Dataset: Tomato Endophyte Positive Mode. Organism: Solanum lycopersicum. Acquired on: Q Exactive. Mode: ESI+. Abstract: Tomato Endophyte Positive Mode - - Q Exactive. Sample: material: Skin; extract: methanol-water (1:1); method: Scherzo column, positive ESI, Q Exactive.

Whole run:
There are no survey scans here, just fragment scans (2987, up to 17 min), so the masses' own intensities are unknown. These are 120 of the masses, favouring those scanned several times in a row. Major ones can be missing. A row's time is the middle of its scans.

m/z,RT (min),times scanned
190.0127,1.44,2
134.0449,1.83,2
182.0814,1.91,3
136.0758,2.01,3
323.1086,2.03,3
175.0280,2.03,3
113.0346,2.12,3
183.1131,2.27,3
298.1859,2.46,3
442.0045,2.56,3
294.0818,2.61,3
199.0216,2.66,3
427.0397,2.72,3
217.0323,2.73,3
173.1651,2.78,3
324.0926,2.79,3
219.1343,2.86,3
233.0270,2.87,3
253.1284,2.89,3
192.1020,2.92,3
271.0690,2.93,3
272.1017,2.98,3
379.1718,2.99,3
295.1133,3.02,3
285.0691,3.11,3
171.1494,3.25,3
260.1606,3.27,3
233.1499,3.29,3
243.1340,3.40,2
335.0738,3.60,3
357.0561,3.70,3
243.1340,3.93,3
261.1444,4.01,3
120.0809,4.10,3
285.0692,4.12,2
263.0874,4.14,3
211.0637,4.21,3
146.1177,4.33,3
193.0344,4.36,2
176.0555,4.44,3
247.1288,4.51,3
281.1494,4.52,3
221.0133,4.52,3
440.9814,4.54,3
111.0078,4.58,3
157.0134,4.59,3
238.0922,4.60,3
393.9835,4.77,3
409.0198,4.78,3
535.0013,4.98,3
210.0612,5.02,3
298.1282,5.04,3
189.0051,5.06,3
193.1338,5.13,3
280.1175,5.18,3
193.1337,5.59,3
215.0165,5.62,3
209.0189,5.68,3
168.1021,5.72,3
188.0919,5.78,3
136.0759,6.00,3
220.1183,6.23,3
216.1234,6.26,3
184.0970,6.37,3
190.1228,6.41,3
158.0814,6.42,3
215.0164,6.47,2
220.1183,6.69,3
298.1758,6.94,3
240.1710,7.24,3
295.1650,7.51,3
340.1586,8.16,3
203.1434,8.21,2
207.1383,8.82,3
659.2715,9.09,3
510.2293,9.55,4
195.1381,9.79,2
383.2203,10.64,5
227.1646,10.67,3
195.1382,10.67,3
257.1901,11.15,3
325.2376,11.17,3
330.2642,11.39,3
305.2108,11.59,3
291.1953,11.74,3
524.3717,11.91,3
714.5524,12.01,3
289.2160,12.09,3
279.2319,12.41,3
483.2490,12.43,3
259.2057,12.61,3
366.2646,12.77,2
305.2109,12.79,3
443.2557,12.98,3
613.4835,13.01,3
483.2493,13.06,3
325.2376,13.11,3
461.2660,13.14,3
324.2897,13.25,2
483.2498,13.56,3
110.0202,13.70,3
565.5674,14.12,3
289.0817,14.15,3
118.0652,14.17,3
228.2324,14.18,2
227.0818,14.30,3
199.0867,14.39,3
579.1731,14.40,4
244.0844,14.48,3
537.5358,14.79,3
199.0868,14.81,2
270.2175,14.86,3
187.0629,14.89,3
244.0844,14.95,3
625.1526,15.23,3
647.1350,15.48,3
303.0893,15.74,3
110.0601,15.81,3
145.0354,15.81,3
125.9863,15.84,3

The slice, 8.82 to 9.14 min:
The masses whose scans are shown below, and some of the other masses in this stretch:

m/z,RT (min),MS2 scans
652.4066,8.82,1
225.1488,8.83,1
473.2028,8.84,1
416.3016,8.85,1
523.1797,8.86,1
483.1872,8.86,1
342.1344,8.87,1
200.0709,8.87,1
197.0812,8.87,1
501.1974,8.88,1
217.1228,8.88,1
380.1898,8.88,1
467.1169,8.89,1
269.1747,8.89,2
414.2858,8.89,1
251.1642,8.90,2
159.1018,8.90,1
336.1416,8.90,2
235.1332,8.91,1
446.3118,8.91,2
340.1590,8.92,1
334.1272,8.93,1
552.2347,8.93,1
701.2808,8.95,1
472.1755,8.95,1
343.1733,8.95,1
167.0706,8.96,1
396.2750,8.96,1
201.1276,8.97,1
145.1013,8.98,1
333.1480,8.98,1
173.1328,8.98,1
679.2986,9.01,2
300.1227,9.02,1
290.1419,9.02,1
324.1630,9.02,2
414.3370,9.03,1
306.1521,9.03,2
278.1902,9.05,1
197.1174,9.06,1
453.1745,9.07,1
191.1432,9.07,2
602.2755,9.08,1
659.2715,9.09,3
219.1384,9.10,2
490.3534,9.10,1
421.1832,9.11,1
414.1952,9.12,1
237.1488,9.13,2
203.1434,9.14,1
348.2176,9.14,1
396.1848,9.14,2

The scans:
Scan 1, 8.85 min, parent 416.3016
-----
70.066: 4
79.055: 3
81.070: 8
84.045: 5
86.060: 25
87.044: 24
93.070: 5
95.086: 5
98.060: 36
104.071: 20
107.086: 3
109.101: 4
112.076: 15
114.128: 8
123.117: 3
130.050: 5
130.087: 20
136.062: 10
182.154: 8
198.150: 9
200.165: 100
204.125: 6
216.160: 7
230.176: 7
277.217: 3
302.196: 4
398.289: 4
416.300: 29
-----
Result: Best ion formula, uncertain: C22H42NO6+. Confidence 0.55.
Peak formulas, by exact mass: m/z 416.300 precursor; m/z 302.196 C15H28NO5+; m/z 230.176 C12H24NO3+; m/z 216.160 C11H22NO3+; m/z 200.165 C11H22NO2+; m/z 198.150 C11H20NO2+; m/z 182.154 C11H20NO+; m/z 130.087 C6H12NO2+; m/z 130.050 C5H8NO3+; m/z 114.128 C7H16N+; m/z 112.076 C6H10NO+; m/z 109.101 C8H13+; m/z 104.071 C4H10NO2+; m/z 98.060 C5H8NO+; m/z 95.086 C7H11+; m/z 93.070 C7H9+; m/z 87.044 C4H7O2+; m/z 86.060 C4H8NO+; m/z 84.045 C4H6NO+; m/z 81.070 C6H9+; m/z 70.066 C4H8N+

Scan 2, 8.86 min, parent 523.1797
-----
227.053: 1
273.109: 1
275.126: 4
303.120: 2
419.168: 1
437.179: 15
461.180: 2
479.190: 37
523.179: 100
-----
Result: Ion C23H32NaO12+, likely [M+Na]+ of C23H32O12; structure open. Confidence 0.95.
Peak formulas, by exact mass: m/z 523.179 precursor; m/z 479.190 C22H32NaO10+; m/z 461.180 C22H30NaO9+; m/z 437.179 C20H30NaO9+; m/z 303.120 C15H20NaO5+; m/z 275.126 C14H20NaO4+

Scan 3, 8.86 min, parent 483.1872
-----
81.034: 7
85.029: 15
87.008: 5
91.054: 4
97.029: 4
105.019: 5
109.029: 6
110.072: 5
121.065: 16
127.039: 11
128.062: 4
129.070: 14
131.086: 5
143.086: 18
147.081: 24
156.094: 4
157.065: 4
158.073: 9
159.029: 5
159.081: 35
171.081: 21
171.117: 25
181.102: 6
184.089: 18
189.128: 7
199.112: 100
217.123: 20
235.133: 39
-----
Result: Ion C23H31O11+, likely [M+H]+ of C23H30O11; structure open. Confidence 0.91.
Peak formulas, by exact mass: m/z 235.133 C14H19O3+; m/z 217.123 C14H17O2+; m/z 199.112 C14H15O+; m/z 189.128 C13H17O+; m/z 184.089 C13H12O+•; m/z 181.102 C14H13+; m/z 171.117 C13H15+; m/z 171.081 C12H11O+; m/z 159.081 C11H11O+; m/z 159.029 C6H7O5+; m/z 157.065 C11H9O+; m/z 147.081 C10H11O+; m/z 143.086 C11H11+; m/z 131.086 C10H11+; m/z 129.070 C10H9+; m/z 127.039 C6H7O3+; m/z 121.065 C8H9O+; m/z 109.029 C6H5O2+; m/z 105.019 C3H5O4+; m/z 97.029 C5H5O2+; m/z 91.054 C7H7+; m/z 87.008 C3H3O3+; m/z 85.029 C4H5O2+; m/z 81.034 C5H5O+

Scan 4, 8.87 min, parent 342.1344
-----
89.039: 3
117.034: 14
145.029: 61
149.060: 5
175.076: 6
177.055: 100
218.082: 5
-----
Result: The ion is C19H20NO5+. Confidence 1.00.
Peak formulas, by exact mass: m/z 218.082 C12H12NO3+; m/z 177.055 C10H9O3+; m/z 175.076 C11H11O2+; m/z 149.060 C9H9O2+; m/z 145.029 C9H5O2+; m/z 117.034 C8H5O+

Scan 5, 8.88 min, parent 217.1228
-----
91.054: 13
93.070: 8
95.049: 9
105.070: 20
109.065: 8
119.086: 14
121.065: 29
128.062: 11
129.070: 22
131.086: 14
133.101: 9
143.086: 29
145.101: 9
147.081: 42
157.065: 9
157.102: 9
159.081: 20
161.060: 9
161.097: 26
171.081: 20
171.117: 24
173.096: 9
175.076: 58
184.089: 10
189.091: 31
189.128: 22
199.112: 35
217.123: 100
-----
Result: The ion is C14H17O2+. Confidence 1.00.
Peak formulas, by exact mass: m/z 217.123 precursor; m/z 199.112 C14H15O+; m/z 189.128 C13H17O+; m/z 189.091 C12H13O2+; m/z 184.089 C13H12O+•; m/z 175.076 C11H11O2+; m/z 173.096 C12H13O+; m/z 171.117 C13H15+; m/z 171.081 C12H11O+; m/z 161.097 C11H13O+; m/z 161.060 C10H9O2+; m/z 159.081 C11H11O+; m/z 157.102 C12H13+; m/z 157.065 C11H9O+; m/z 147.081 C10H11O+; m/z 145.101 C11H13+; m/z 143.086 C11H11+; m/z 133.101 C10H13+; m/z 131.086 C10H11+; m/z 129.070 C10H9+; m/z 128.062 C10H8+•; m/z 121.065 C8H9O+; m/z 119.086 C9H11+; m/z 109.065 C7H9O+; m/z 105.070 C8H9+; m/z 95.049 C6H7O+; m/z 93.070 C7H9+; m/z 91.054 C7H7+

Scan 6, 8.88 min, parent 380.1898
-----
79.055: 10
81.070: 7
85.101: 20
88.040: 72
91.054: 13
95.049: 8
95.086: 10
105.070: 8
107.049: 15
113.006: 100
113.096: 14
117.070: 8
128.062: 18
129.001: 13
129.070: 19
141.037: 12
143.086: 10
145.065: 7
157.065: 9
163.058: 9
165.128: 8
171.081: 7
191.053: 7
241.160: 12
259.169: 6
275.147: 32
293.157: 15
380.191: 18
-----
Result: Best ion formula, uncertain: C20H30NO4S+. Confidence 0.70.
Peak formulas, by exact mass: m/z 380.191 precursor; m/z 293.157 C17H25O2S+; m/z 275.147 C17H23OS+; m/z 259.169 C17H23O2+; m/z 241.160 C17H21O+; m/z 191.053 C11H11OS+; m/z 171.081 C12H11O+; m/z 165.128 C11H17O+; m/z 163.058 C10H11S+; m/z 157.065 C11H9O+; m/z 145.065 C10H9O+; m/z 143.086 C11H11+; m/z 141.037 C7H9OS+; m/z 129.070 C10H9+; m/z 129.001 C5H5O2S+; m/z 128.062 C10H8+•; m/z 117.070 C9H9+; m/z 113.096 C7H13O+; m/z 113.006 C5H5OS+; m/z 107.049 C7H7O+; m/z 105.070 C8H9+; m/z 95.086 C7H11+; m/z 95.049 C6H7O+; m/z 91.054 C7H7+; m/z 88.040 C3H6NO2+; m/z 85.101 C6H13+; m/z 81.070 C6H9+; m/z 79.055 C6H7+

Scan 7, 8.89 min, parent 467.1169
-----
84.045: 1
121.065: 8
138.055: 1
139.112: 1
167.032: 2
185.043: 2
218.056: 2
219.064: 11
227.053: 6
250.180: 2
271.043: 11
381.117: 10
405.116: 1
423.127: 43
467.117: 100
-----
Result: Ion C19H24NaO12+, likely [M+Na]+ of C19H24O12; structure open. Confidence 0.95. Likely class: Organooxygen compounds.
Peak formulas, by exact mass: m/z 467.117 precursor; m/z 423.127 C18H24NaO10+; m/z 381.117 C16H22NaO9+; m/z 271.043 C9H12NaO8+; m/z 227.053 C8H12NaO6+; m/z 219.064 C10H12NaO4+; m/z 185.043 C6H10NaO5+; m/z 121.065 C8H9O+

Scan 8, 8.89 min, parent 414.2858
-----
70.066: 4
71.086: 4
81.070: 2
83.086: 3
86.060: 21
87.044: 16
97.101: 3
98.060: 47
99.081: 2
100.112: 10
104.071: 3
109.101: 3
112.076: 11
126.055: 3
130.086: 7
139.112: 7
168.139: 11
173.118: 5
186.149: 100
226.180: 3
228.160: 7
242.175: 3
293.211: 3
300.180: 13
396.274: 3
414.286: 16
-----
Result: Ion C22H40NO6+, likely [M+H]+ of C22H39NO6; structure open. Confidence 0.70.
Peak formulas, by exact mass: m/z 414.286 precursor; m/z 300.180 C15H26NO5+; m/z 228.160 C12H22NO3+; m/z 186.149 C10H20NO2+; m/z 173.118 C9H17O3+; m/z 168.139 C10H18NO+; m/z 139.112 C9H15O+; m/z 130.086 C6H12NO2+; m/z 112.076 C6H10NO+; m/z 100.112 C6H14N+; m/z 98.060 C5H8NO+; m/z 87.044 C4H7O2+; m/z 86.060 C4H8NO+

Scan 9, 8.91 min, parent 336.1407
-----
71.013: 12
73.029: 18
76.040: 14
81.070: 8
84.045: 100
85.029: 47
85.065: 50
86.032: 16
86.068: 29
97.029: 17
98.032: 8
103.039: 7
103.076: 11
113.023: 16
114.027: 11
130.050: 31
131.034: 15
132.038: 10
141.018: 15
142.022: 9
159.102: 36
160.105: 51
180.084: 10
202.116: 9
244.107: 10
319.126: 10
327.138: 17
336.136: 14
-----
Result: Low-mass fragments fit 159.102 C8H15O3+, 141.018 C6H5O4+, 131.034 C5H7O4+, 130.050 C5H8NO3+, 113.023 C5H5O3+, 103.076 C5H11O2+, 103.039 C4H7O3+, 97.029 C5H5O2+, 85.065 C5H9O+, 85.029 C4H5O2+, 84.045 C4H6NO+, 81.070 C6H9+, 76.040 C2H6NO2+, 73.029 C3H5O2+, 71.013 C3H3O2+.

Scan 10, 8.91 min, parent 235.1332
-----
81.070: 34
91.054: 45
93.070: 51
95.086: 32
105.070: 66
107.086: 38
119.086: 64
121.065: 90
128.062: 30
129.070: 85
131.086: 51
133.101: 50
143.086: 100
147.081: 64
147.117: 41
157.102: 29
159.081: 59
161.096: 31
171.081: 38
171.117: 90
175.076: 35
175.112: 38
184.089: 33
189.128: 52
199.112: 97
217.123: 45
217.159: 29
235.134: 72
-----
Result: The ion is C14H19O3+. Confidence 1.00.
Peak formulas, by exact mass: m/z 235.134 precursor; m/z 217.123 C14H17O2+; m/z 199.112 C14H15O+; m/z 189.128 C13H17O+; m/z 184.089 C13H12O+•; m/z 175.112 C12H15O+; m/z 175.076 C11H11O2+; m/z 171.117 C13H15+; m/z 171.081 C12H11O+; m/z 161.096 C11H13O+; m/z 159.081 C11H11O+; m/z 157.102 C12H13+; m/z 147.117 C11H15+; m/z 147.081 C10H11O+; m/z 143.086 C11H11+; m/z 133.101 C10H13+; m/z 131.086 C10H11+; m/z 129.070 C10H9+; m/z 128.062 C10H8+•; m/z 121.065 C8H9O+; m/z 119.086 C9H11+; m/z 107.086 C8H11+; m/z 105.070 C8H9+; m/z 95.086 C7H11+; m/z 93.070 C7H9+; m/z 91.054 C7H7+; m/z 81.070 C6H9+

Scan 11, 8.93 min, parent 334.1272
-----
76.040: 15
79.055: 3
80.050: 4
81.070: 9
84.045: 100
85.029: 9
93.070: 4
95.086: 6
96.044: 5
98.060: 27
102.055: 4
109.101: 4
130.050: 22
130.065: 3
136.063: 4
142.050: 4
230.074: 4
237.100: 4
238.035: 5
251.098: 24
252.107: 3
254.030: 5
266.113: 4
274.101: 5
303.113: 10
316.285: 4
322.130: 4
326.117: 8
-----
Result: Low-mass fragments fit 130.050 C5H8NO3+, 98.060 C5H8NO+, 95.086 C7H11+, 85.029 C4H5O2+, 84.045 C4H6NO+, 81.070 C6H9+, 76.040 C2H6NO2+.

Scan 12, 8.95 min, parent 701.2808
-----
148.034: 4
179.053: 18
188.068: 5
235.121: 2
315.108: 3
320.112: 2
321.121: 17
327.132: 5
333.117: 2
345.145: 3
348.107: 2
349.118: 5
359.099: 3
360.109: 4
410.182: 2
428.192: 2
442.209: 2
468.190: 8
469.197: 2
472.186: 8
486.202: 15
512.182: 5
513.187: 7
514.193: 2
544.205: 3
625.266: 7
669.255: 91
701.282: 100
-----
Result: Ion C35H42N4NaO10+, likely [M+Na]+ of C35H42N4O10; structure open. Confidence 0.96. Likely class: Tetrapyrroles and derivatives.
Possible structures for C35H42N4O10 [M+Na]+ (probability): Hv-NCC-1, COC(=O)C1C(=O)c2c([nH]c(Cc3[nH]c(C=O)c(C)c3CCO)c2C)C1c1[nH]c(CC2NC(=O)C(C(O)CO)=C2C)c(C)c1CCC(=O)O (40%); none of these (60%)
Peak formulas, by exact mass: m/z 701.282 precursor; m/z 669.255 C34H38N4NaO9+; m/z 360.109 C18H18NO7+; m/z 188.068 C9H11NNaO2+

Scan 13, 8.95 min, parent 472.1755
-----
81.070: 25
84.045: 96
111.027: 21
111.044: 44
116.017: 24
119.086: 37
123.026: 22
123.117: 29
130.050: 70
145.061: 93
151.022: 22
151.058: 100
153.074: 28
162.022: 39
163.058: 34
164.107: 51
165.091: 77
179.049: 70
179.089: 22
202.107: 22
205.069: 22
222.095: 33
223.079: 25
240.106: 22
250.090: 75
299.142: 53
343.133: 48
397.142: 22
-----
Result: Mass differences fit C2H5NO2 to 397.142, C5H7NO3 to 343.133. Low-mass fragments fit 164.107 C10H14NO+, 145.061 C5H9N2O3+, 130.050 C5H8NO3+, 123.117 C9H15+, 119.086 C9H11+, 111.044 C6H7O2+, 84.045 C4H6NO+, 81.070 C6H9+. Tentative formulas, best first: C20H30N3O8S+, score 0.37.

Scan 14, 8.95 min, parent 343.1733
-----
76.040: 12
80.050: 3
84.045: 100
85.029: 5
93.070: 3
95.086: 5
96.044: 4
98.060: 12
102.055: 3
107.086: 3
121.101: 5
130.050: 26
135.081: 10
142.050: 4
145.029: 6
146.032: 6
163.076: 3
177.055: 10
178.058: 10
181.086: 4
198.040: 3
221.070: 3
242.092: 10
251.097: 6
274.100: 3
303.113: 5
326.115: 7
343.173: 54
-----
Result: Low-mass fragments fit 135.081 C9H11O+, 130.050 C5H8NO3+, 98.060 C5H8NO+, 84.045 C4H6NO+, 76.040 C2H6NO2+.

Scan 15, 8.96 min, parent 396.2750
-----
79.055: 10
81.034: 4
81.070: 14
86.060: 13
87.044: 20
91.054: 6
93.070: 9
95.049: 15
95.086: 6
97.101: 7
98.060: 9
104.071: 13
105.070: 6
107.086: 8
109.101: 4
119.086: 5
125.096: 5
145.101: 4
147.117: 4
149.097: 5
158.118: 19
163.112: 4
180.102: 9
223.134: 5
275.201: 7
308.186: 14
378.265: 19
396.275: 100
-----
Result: The ion is C22H38NO5+. Confidence 0.96.
Peak formulas, by exact mass: m/z 396.275 precursor; m/z 378.265 C22H36NO4+; m/z 308.186 C17H26NO4+; m/z 275.201 C18H27O2+; m/z 223.134 C13H19O3+; m/z 180.102 C10H14NO2+; m/z 163.112 C11H15O+; m/z 158.118 C8H16NO2+; m/z 149.097 C10H13O+; m/z 147.117 C11H15+; m/z 145.101 C11H13+; m/z 125.096 C8H13O+; m/z 119.086 C9H11+; m/z 109.101 C8H13+; m/z 107.086 C8H11+; m/z 105.070 C8H9+; m/z 104.071 C4H10NO2+; m/z 98.060 C5H8NO+; m/z 97.101 C7H13+; m/z 95.086 C7H11+; m/z 95.049 C6H7O+; m/z 93.070 C7H9+; m/z 91.054 C7H7+; m/z 87.044 C4H7O2+; m/z 86.060 C4H8NO+; m/z 81.070 C6H9+; m/z 81.034 C5H5O+; m/z 79.055 C6H7+

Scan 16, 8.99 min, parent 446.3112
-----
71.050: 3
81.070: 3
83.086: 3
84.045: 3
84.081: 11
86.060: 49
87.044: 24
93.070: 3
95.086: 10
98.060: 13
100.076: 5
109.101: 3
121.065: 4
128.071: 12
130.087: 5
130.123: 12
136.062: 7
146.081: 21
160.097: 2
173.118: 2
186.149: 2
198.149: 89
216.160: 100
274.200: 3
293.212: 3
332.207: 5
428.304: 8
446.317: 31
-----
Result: Best ion formula, uncertain: C23H44NO7+. Confidence 0.70.
Peak formulas, by exact mass: m/z 446.317 precursor; m/z 332.207 C16H30NO6+; m/z 216.160 C11H22NO3+; m/z 198.149 C11H20NO2+; m/z 146.081 C6H12NO3+; m/z 130.123 C7H16NO+; m/z 130.087 C6H12NO2+; m/z 128.071 C6H10NO2+; m/z 121.065 C8H9O+; m/z 100.076 C5H10NO+; m/z 98.060 C5H8NO+; m/z 95.086 C7H11+; m/z 87.044 C4H7O2+; m/z 86.060 C4H8NO+; m/z 84.081 C5H10N+

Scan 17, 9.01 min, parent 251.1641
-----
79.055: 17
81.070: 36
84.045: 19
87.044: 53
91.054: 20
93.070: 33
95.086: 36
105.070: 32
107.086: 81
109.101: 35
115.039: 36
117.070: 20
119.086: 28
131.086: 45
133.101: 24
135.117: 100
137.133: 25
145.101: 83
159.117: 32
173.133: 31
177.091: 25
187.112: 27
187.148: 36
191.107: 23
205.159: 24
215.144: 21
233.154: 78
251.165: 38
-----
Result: The ion is C15H23O3+. Confidence 0.99.
Peak formulas, by exact mass: m/z 251.165 precursor; m/z 233.154 C15H21O2+; m/z 215.144 C15H19O+; m/z 205.159 C14H21O+; m/z 191.107 C12H15O2+; m/z 187.148 C14H19+; m/z 187.112 C13H15O+; m/z 177.091 C11H13O2+; m/z 173.133 C13H17+; m/z 159.117 C12H15+; m/z 145.101 C11H13+; m/z 137.133 C10H17+; m/z 135.117 C10H15+; m/z 133.101 C10H13+; m/z 131.086 C10H11+; m/z 119.086 C9H11+; m/z 117.070 C9H9+; m/z 115.039 C5H7O3+; m/z 109.101 C8H13+; m/z 107.086 C8H11+; m/z 105.070 C8H9+; m/z 95.086 C7H11+; m/z 93.070 C7H9+; m/z 91.054 C7H7+; m/z 87.044 C4H7O2+; m/z 81.070 C6H9+; m/z 79.055 C6H7+

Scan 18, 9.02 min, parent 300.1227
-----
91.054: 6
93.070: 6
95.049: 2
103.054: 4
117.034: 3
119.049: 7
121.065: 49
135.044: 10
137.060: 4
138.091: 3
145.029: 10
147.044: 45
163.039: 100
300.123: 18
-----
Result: C17H17NO4, [M+H]+: n-trans-caffeoyltyramine or an isomer (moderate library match). c1(C=CC(=O)NCCc2ccc(O)cc2)ccc(O)c(O)c1. Class: Phenylpropanoids and polyketides / Cinnamic acids and derivatives.
Peak formulas, by exact mass: m/z 300.123 precursor; m/z 163.039 C9H7O3+; m/z 145.029 C9H5O2+; m/z 138.091 C8H12NO+; m/z 135.044 C8H7O2+; m/z 121.065 C8H9O+; m/z 117.034 C8H5O+; m/z 103.054 C8H7+; m/z 95.049 C6H7O+; m/z 93.070 C7H9+; m/z 91.054 C7H7+

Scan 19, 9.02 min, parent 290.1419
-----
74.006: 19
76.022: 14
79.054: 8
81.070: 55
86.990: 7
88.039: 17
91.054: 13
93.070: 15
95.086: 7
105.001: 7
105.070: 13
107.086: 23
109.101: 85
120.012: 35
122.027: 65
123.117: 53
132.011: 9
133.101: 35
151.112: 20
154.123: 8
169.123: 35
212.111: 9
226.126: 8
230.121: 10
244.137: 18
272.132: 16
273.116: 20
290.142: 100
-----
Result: Ion C13H24NO4S+, likely [M+H]+ of C13H23NO4S; structure open. Confidence 0.71.
Peak formulas, by exact mass: m/z 290.142 precursor; m/z 273.116 C13H21O4S+; m/z 272.132 C13H22NO3S+; m/z 244.137 C12H22NO2S+; m/z 230.121 C11H20NO2S+; m/z 226.126 C12H20NOS+; m/z 212.111 C11H18NOS+; m/z 169.123 C10H17O2+; m/z 154.123 C9H16NO+; m/z 151.112 C10H15O+; m/z 133.101 C10H13+; m/z 132.011 C4H6NO2S+; m/z 123.117 C9H15+; m/z 122.027 C3H8NO2S+; m/z 120.012 C3H6NO2S+; m/z 109.101 C8H13+; m/z 107.086 C8H11+; m/z 105.070 C8H9+; m/z 105.001 C3H5O2S+; m/z 95.086 C7H11+; m/z 93.070 C7H9+; m/z 91.054 C7H7+; m/z 88.039 C3H6NO2+; m/z 86.990 C3H3OS+; m/z 81.070 C6H9+; m/z 79.054 C6H7+; m/z 76.022 C2H6NS+; m/z 74.006 C2H4NS+

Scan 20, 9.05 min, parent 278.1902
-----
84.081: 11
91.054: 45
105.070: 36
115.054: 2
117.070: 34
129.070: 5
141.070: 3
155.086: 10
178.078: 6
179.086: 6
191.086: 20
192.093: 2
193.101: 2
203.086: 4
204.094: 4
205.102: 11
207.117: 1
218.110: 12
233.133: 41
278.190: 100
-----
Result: Amitriptyline, C20H23N, [M+H]+, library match (level 2). SMILES CN(C)CCC=C1c2ccccc2CCc2ccccc21. (Dibenzocycloheptenes).
Peak formulas, by exact mass: m/z 278.190 precursor; m/z 233.133 C18H17+; m/z 218.110 C17H14+•; m/z 207.117 C16H15+ from *C=C1c2ccccc2CCc2ccccc21; m/z 205.102 C16H13+ from *C=C1c2ccccc2CCc2ccccc21; m/z 193.101 C15H13+; m/z 191.086 C15H11+; m/z 179.086 C14H11+; m/z 178.078 C14H10+•; m/z 155.086 C12H11+; m/z 141.070 C11H9+; m/z 129.070 C10H9+; m/z 117.070 C9H9+; m/z 115.054 C9H7+; m/z 105.070 C8H9+; m/z 91.054 C7H7+ benzyl/tropylium; m/z 84.081 C5H10N+

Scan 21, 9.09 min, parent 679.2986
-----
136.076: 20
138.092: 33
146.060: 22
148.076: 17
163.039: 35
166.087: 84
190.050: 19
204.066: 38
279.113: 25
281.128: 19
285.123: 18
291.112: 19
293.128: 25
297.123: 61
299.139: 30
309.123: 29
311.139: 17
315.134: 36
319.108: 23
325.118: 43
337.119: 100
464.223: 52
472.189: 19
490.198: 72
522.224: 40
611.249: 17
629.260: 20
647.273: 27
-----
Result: Elutes with scan 12, and together they fit one molecule, C35H42N4O10, as [M+Na]+ there and [M+H]+ here. Tentatively Hv-NCC-1, COC(=O)C1C(=O)c2c([nH]c(Cc3[nH]c(C=O)c(C)c3CCO)c2C)C1c1[nH]c(CC2NC(=O)C(C(O)CO)=C2C)c(C)c1CCC(=O)O (C35H42N4O10, [M+H]+). Confidence 0.58. Likely class: Tetrapyrroles and derivatives.
Possible structures for C35H42N4O10 [M+H]+ (probability): Hv-NCC-1, COC(=O)C1C(=O)c2c([nH]c(Cc3[nH]c(C=O)c(C)c3CCO)c2C)C1c1[nH]c(CC2NC(=O)C(C(O)CO)=C2C)c(C)c1CCC(=O)O (58%); none of these (42%)
Peak formulas, by exact mass: m/z 647.273 C34H39N4O9+; m/z 629.260 C34H37N4O8+; m/z 611.249 C34H35N4O7+; m/z 522.224 C28H32N3O7+; m/z 490.198 C27H28N3O6+; m/z 337.119 C19H17N2O4+; m/z 325.118 C18H17N2O4+; m/z 319.108 C19H15N2O3+; m/z 315.134 C17H19N2O4+; m/z 311.139 C18H19N2O3+; m/z 309.123 C18H17N2O3+; m/z 299.139 C17H19N2O3+; m/z 297.123 C17H17N2O3+; m/z 293.128 C18H17N2O2+; m/z 291.112 C18H15N2O2+; m/z 285.123 C16H17N2O3+; m/z 281.128 C17H17N2O2+; m/z 279.113 C17H15N2O2+; m/z 204.066 C11H10NO3+; m/z 190.050 C10H8NO3+; m/z 166.087 C9H12NO2+; m/z 163.039 C9H7O3+; m/z 148.076 C9H10NO+; m/z 146.060 C9H8NO+; m/z 138.092 C8H12NO+; m/z 136.076 C8H10NO+

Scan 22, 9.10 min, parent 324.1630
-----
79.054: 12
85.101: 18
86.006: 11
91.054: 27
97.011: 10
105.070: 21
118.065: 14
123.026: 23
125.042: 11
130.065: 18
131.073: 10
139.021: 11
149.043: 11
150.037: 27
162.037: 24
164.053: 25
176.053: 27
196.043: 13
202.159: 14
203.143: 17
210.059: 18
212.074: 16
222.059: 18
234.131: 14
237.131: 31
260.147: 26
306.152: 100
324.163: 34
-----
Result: The ion is C17H26NO3S+. Confidence 0.99.
Peak formulas, by exact mass: m/z 324.163 precursor; m/z 306.152 C17H24NO2S+; m/z 260.147 C16H22NS+; m/z 237.131 C14H21OS+; m/z 234.131 C14H20NS+; m/z 222.059 C11H12NO2S+; m/z 212.074 C10H14NO2S+; m/z 210.059 C10H12NO2S+; m/z 203.143 C14H19O+; m/z 202.159 C14H20N+; m/z 196.043 C9H10NO2S+; m/z 176.053 C10H10NS+; m/z 164.053 C9H10NS+; m/z 162.037 C9H8NS+; m/z 150.037 C8H8NS+; m/z 149.043 C9H9S+; m/z 139.021 C7H7OS+; m/z 131.073 C9H9N+•; m/z 130.065 C9H8N+; m/z 125.042 C7H9S+; m/z 123.026 C7H7S+; m/z 118.065 C8H8N+; m/z 105.070 C8H9+; m/z 97.011 C5H5S+; m/z 91.054 C7H7+; m/z 86.006 C3H4NS+; m/z 85.101 C6H13+; m/z 79.054 C6H7+

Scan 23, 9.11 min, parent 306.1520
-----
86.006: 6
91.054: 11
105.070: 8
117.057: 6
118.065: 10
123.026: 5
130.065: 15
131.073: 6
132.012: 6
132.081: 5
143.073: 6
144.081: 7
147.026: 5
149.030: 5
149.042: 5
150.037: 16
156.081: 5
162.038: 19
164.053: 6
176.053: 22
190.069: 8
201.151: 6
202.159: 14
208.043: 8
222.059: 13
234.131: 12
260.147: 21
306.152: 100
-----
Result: The ion is C17H24NO2S+. Another ion of the same compound would help confirm this. Confidence 0.93.
Peak formulas, by exact mass: m/z 306.152 precursor; m/z 260.147 C16H22NS+; m/z 234.131 C14H20NS+; m/z 222.059 C11H12NO2S+; m/z 208.043 C10H10NO2S+; m/z 202.159 C14H20N+; m/z 201.151 C14H19N+•; m/z 190.069 C11H12NS+; m/z 176.053 C10H10NS+; m/z 164.053 C9H10NS+; m/z 162.038 C9H8NS+; m/z 156.081 C11H10N+; m/z 150.037 C8H8NS+; m/z 149.042 C9H9S+; m/z 149.030 C8H7NS+•; m/z 147.026 C9H7S+; m/z 144.081 C10H10N+; m/z 143.073 C10H9N+•; m/z 132.081 C9H10N+; m/z 132.012 C4H6NO2S+; m/z 131.073 C9H9N+•; m/z 130.065 C9H8N+; m/z 123.026 C7H7S+; m/z 118.065 C8H8N+; m/z 117.057 C8H7N+•; m/z 105.070 C8H9+; m/z 91.054 C7H7+; m/z 86.006 C3H4NS+

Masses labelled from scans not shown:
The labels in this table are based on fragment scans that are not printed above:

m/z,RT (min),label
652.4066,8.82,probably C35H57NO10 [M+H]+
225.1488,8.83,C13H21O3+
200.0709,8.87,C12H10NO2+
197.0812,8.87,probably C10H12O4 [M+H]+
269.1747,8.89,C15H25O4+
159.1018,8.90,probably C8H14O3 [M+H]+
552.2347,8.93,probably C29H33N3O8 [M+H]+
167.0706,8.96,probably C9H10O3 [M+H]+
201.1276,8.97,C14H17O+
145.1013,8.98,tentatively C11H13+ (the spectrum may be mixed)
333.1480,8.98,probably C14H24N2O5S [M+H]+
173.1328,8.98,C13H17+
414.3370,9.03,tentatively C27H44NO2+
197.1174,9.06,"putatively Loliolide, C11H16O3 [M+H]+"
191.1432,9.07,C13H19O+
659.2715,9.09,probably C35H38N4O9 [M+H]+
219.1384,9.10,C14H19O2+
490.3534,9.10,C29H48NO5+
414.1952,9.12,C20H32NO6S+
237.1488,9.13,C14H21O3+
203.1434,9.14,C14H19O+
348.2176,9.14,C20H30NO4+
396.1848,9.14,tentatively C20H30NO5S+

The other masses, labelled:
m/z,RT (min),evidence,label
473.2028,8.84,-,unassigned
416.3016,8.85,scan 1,tentatively C22H42NO6+
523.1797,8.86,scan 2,probably C23H32O12 [M+Na]+
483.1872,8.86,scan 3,probably C23H30O11 [M+H]+
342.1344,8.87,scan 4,C19H20NO5+
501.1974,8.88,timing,probably [M+H]+ of the molecule that gives 523.1797 (C23H32O12)
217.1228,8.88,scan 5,C14H17O2+
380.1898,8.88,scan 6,tentatively C20H30NO4S+
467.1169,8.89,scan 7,probably C19H24O12 [M+Na]+
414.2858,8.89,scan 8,probably C22H39NO6 [M+H]+
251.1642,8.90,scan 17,C15H23O3+
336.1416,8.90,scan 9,unassigned
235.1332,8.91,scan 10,C14H19O3+
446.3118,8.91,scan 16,tentatively C23H44NO7+
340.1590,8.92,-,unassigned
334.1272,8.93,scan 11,unassigned
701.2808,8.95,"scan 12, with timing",probably [M+Na]+ of the molecule that gives 679.2986 (tentatively Hv-NCC-1)
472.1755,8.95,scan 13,unassigned
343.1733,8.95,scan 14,unassigned
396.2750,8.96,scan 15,C22H38NO5+
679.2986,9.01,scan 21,"tentatively Hv-NCC-1, C35H42N4O10 [M+H]+"
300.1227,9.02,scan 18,"tentatively n-trans-caffeoyltyramine or an isomer, C17H17NO4 [M+H]+"
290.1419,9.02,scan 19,probably C13H23NO4S [M+H]+
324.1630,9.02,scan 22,C17H26NO3S+
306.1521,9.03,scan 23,probably C17H24NO2S+
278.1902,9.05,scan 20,"putatively Amitriptyline, C20H23N [M+H]+"
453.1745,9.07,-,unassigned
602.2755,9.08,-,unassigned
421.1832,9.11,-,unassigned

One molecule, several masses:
- At 8.86 min, 2 masses probably come from one molecule, C23H32O12: 523.1797 [M+Na]+ and 501.1974 [M+H]+.
- At 9.01 min, 2 masses probably come from one molecule, tentatively Hv-NCC-1 (C35H42N4O10): 679.2986 [M+H]+ and 701.2808 [M+Na]+.